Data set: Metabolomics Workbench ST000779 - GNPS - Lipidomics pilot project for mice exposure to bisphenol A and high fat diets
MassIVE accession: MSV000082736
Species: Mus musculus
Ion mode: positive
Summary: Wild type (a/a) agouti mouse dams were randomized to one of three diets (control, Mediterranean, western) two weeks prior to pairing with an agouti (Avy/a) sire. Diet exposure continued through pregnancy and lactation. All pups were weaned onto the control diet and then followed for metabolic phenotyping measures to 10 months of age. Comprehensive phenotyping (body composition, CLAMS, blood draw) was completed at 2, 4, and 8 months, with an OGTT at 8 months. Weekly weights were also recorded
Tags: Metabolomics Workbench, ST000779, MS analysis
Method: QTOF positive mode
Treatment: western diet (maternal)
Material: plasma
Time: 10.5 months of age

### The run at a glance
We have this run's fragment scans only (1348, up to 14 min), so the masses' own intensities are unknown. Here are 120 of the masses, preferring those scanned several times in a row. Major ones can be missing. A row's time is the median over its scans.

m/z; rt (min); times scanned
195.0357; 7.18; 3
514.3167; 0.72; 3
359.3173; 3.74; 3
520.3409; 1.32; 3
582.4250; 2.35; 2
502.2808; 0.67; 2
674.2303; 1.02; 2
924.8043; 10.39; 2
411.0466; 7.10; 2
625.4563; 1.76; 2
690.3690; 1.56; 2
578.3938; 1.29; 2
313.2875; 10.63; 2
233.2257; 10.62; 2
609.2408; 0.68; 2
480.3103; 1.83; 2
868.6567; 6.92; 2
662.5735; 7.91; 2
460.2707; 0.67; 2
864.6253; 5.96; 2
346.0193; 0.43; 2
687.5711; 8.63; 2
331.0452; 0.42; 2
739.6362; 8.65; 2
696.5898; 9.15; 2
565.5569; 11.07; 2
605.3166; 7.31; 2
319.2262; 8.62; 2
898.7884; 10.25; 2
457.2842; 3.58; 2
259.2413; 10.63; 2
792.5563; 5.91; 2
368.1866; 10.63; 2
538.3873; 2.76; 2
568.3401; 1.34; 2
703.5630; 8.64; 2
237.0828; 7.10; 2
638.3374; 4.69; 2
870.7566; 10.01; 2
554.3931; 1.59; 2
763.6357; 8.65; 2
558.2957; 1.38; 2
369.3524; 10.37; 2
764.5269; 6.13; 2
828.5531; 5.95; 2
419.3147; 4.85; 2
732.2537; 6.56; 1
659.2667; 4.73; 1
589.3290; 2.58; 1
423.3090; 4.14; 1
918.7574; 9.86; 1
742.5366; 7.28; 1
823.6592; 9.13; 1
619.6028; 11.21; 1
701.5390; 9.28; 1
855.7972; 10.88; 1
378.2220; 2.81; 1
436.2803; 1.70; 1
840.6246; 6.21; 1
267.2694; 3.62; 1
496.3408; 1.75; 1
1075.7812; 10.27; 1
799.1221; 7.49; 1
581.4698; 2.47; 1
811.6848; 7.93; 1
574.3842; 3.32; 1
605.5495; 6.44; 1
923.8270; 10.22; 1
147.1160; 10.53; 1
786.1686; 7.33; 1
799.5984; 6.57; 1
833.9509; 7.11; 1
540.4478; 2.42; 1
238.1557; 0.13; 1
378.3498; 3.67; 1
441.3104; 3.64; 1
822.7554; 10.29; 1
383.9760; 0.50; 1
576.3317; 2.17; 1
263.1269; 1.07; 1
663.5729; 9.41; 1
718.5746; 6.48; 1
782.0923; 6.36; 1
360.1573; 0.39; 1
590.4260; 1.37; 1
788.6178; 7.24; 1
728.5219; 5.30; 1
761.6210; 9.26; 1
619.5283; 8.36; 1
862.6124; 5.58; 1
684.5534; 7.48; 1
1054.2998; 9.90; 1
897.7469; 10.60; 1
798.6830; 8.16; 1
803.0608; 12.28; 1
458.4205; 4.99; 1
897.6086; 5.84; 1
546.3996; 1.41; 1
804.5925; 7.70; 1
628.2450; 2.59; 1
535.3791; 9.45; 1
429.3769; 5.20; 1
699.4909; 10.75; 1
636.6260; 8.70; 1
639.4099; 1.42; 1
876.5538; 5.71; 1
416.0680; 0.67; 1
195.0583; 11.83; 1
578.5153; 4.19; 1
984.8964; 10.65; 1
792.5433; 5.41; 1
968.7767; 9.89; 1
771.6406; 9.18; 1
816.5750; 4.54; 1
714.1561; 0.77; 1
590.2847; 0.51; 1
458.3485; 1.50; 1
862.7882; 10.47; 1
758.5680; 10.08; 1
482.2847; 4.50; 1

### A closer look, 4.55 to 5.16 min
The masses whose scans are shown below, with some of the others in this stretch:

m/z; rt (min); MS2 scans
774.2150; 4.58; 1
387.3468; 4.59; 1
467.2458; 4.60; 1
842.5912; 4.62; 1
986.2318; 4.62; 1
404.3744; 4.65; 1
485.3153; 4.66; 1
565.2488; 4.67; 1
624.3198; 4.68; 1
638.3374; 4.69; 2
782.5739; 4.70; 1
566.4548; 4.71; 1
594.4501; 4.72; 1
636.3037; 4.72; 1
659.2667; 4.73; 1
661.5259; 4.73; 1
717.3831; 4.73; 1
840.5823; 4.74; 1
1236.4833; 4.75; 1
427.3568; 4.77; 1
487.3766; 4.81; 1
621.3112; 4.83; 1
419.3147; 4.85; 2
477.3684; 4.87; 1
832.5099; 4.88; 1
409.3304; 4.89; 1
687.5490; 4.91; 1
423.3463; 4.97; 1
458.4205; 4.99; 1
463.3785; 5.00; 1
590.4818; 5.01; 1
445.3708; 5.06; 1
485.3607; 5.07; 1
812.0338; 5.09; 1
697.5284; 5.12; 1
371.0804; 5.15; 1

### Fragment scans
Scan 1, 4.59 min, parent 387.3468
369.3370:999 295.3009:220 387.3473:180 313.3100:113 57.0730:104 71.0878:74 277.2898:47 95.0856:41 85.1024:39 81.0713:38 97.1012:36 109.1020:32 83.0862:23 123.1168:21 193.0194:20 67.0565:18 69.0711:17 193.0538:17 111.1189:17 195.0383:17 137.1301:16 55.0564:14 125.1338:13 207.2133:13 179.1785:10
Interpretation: Ion formula C23H47O4+; adduct and structure open. Confidence 1.00. Class: Glycerolipids.
Fragment ions: m/z 95.0856 C7H11+; m/z 277.2898 C20H37+; m/z 295.3009 C20H39O+; m/z 313.3100 C20H41O2+; m/z 369.3370 C23H45O3+; m/z 387.3473 C23H47O4+ precursor

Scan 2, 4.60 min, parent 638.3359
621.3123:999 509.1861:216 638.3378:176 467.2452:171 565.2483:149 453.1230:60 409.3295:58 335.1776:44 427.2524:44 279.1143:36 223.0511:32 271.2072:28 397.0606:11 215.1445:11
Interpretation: Best ion formula, uncertain: C33H54NO7P2+. Confidence 0.59.
Fragment ions: m/z 453.1230 C21H27O7P2+; m/z 509.1861 C25H35O7P2+; m/z 565.2483 C29H43O7P2+; m/z 621.3123 C33H51O7P2+; m/z 638.3378 C33H54NO7P2+ precursor
Possible structures for C33H50O7P2 [M+NH4]+ (probability): 0.39 CC(C)(C)c1ccc(OP2OCC3(CO2)COP(=O)(Oc2ccc(C(C)(C)C)cc2C(C)(C)C)OC3)c(C(C)(C)C)c1; 0.61 something else

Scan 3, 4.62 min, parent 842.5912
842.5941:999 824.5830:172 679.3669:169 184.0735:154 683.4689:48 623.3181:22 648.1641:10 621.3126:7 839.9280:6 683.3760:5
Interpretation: Tentatively the lipid PC O-38:5;O3 (C46H84NO10P, [M+H]+). Confidence 0.55.
Fragment ions: m/z 184.0735 C5H15NO4P+; m/z 683.4689 C38H68O8P+; m/z 824.5830 C46H83NO9P+; m/z 842.5941 C46H85NO10P+ precursor

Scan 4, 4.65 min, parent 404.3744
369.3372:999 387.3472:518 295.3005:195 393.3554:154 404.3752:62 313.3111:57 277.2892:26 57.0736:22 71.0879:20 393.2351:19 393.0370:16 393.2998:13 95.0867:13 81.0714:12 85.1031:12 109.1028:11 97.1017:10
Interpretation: Tentatively the lipid MG 20:0 (C23H46O4, [M+NH4]+). Confidence 0.52.
Fragment ions: m/z 295.3005 C20H39O+; m/z 313.3111 C20H41O2+; m/z 369.3372 C23H45O3+; m/z 387.3472 C23H47O4+; m/z 404.3752 C23H50NO4+ precursor

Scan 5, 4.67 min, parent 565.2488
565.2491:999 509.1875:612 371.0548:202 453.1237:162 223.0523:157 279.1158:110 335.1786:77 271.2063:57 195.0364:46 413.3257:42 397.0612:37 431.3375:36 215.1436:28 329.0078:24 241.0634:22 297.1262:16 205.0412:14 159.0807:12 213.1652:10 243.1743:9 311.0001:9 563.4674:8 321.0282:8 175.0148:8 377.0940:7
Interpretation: Best ion formula, uncertain: C29H43O7P2+. Confidence 0.58.
Fragment ions: m/z 215.1436 C15H19O+; m/z 223.0523 C11H12O3P+; m/z 271.2063 C19H27O+; m/z 279.1158 C15H20O3P+; m/z 335.1786 C19H28O3P+; m/z 397.0612 C17H19O7P2+; m/z 453.1237 C21H27O7P2+; m/z 509.1875 C25H35O7P2+; m/z 565.2491 C29H43O7P2+ precursor

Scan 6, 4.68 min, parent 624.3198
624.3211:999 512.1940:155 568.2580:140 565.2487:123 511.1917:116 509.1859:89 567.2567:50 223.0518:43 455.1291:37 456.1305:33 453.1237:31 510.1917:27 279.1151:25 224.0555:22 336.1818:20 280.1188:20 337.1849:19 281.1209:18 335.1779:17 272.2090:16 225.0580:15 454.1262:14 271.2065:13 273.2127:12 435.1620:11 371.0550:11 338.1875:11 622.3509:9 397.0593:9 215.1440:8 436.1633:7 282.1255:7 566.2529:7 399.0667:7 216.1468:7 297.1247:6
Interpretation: Losses from the precursor: C4H8 to 568.2580, C3H9N to 565.2487.

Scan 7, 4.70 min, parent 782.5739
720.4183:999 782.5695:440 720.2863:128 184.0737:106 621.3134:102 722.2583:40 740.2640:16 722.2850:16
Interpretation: Best ion formula, uncertain: C44H81NO8P+. Much of the strong signal is not assigned to this ion.

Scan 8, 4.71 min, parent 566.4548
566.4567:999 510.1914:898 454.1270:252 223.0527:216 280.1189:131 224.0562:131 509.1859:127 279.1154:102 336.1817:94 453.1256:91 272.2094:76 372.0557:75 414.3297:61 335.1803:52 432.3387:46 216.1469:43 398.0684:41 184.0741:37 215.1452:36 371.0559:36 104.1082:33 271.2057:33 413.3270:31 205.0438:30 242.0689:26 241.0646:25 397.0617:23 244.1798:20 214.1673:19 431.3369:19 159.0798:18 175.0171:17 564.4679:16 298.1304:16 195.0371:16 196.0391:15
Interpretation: Best ion formula, uncertain: C30H65NO6P+.

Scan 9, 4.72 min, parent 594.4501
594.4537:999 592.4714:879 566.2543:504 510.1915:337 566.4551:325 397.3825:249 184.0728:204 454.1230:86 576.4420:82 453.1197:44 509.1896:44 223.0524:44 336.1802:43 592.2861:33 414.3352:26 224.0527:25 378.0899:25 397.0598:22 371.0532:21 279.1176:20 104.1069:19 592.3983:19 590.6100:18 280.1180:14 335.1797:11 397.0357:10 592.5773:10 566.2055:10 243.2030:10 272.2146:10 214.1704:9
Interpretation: Best ion formula, uncertain: C31H65NO7P+.

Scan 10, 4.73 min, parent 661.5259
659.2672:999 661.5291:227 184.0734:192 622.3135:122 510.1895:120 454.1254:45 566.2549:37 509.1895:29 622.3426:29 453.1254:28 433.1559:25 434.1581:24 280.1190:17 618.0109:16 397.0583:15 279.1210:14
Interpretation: Ion formula C36H74N2O6P+; adduct and structure open. Much of the strong signal is not assigned to this ion.

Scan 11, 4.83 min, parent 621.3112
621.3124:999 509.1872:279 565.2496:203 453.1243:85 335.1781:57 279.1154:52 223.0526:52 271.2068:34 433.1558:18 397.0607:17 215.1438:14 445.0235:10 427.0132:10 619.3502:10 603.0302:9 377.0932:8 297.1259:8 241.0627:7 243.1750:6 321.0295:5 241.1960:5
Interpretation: Ion C33H51O7P2+, likely [M+H]+ of C33H50O7P2; structure open. Confidence 0.93. Class: Benzene and substituted derivatives.
Fragment ions: m/z 215.1438 C15H19O+; m/z 223.0526 C11H12O3P+; m/z 271.2068 C19H27O+; m/z 279.1154 C15H20O3P+; m/z 397.0607 C17H19O7P2+; m/z 433.1558 C19H31O7P2+; m/z 453.1243 C21H27O7P2+; m/z 509.1872 C25H35O7P2+; m/z 565.2496 C29H43O7P2+; m/z 621.3124 C33H51O7P2+ precursor

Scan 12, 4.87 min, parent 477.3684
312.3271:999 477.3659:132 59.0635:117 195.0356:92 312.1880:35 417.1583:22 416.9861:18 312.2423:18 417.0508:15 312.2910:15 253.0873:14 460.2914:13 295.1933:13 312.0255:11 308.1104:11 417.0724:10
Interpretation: Formula candidates: C28H49N2O4+, score 0.11.

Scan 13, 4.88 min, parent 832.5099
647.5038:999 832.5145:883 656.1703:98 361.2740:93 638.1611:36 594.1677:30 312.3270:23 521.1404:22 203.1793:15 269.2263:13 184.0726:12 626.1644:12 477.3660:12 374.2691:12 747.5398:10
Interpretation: Level 3: PS 40:8 | C46H74NO10P | [M+H]+.
Fragment ions: m/z 361.2740 C23H37O3+; m/z 832.5145 C46H75NO10P+ precursor

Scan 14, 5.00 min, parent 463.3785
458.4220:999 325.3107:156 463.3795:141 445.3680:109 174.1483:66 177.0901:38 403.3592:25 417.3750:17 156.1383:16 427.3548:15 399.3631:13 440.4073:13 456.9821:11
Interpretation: Best ion formula, uncertain: C27H52NaO4+. Another ion of the same compound would help confirm this. Much of the strong signal is not assigned to this ion.

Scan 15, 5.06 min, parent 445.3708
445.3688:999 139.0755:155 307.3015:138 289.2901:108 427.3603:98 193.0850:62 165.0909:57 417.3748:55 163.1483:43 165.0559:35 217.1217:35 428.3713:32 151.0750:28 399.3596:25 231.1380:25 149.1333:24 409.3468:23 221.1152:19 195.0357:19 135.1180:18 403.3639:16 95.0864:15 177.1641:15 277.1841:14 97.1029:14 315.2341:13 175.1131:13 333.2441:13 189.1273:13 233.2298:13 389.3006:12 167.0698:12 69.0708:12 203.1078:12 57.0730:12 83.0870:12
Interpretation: Ion formula C29H49O3+; adduct and structure open. Confidence 0.98.
Fragment ions: m/z 69.0708 C5H9+; m/z 95.0864 C7H11+; m/z 135.1180 C10H15+; m/z 139.0755 C8H11O2+; m/z 149.1333 C11H17+; m/z 163.1483 C12H19+; m/z 165.0559 C9H9O3+; m/z 165.0909 C10H13O2+; m/z 175.1131 C12H15O+; m/z 177.1641 C13H21+; m/z 189.1273 C13H17O+; m/z 203.1078 C13H15O2+; m/z 231.1380 C15H19O2+; m/z 289.2901 C21H37+; m/z 307.3015 C21H39O+; m/z 315.2341 C21H31O2+; m/z 333.2441 C21H33O3+; m/z 409.3468 C29H45O+; m/z 417.3748 C28H49O2+; m/z 427.3603 C29H47O2+; m/z 445.3688 C29H49O3+ precursor

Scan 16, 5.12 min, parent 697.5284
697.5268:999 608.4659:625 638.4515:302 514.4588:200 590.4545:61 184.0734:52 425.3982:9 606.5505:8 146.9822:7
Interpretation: Ion C37H75N2NaO6P+, likely [M+Na]+ of C37H75N2O6P; structure open. Confidence 0.98.
Fragment ions: m/z 638.4515 C34H66NNaO6P+; m/z 697.5268 C37H75N2NaO6P+ precursor

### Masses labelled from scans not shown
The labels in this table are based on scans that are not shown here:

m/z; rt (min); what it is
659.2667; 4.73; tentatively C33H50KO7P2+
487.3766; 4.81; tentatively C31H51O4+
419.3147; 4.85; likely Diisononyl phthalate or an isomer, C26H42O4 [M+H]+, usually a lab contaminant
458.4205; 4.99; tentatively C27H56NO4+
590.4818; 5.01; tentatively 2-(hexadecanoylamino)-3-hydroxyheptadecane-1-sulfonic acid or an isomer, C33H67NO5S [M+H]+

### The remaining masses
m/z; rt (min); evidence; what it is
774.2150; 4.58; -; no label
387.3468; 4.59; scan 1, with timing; probably [M+H]+ of the molecule that gives 404.3744 (tentatively MG 20:0)
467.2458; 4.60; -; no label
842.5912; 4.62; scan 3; tentatively PC O-38:5;O3, C46H84NO10P [M+H]+
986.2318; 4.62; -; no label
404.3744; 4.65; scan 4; tentatively MG 20:0, C23H46O4 [M+NH4]+
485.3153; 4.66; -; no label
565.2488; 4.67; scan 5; tentatively C29H43O7P2+
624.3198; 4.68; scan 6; no label
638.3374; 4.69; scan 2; tentatively C33H54NO7P2+
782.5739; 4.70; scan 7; tentatively C44H81NO8P+ (the spectrum may be mixed)
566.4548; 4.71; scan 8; tentatively C30H65NO6P+
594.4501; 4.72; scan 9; tentatively C31H65NO7P+
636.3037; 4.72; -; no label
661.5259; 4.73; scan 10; probably C36H74N2O6P+ (the spectrum may be mixed)
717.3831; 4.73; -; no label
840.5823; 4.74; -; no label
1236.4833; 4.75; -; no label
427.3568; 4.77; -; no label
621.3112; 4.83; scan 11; probably C33H50O7P2 [M+H]+
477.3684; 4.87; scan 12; no label
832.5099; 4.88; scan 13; PS 40:8, C46H74NO10P [M+H]+
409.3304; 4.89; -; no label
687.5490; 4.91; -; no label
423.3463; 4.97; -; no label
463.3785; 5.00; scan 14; tentatively C27H52NaO4+ (the spectrum may be mixed)
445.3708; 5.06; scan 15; C29H49O3+
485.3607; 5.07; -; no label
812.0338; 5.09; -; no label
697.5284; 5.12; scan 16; probably C37H75N2O6P [M+Na]+
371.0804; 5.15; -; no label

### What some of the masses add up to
- At 4.65 min, 2 masses probably come from one molecule, tentatively MG 20:0 (C23H46O4): 404.3744 [M+NH4]+ and 387.3468 [M+H]+.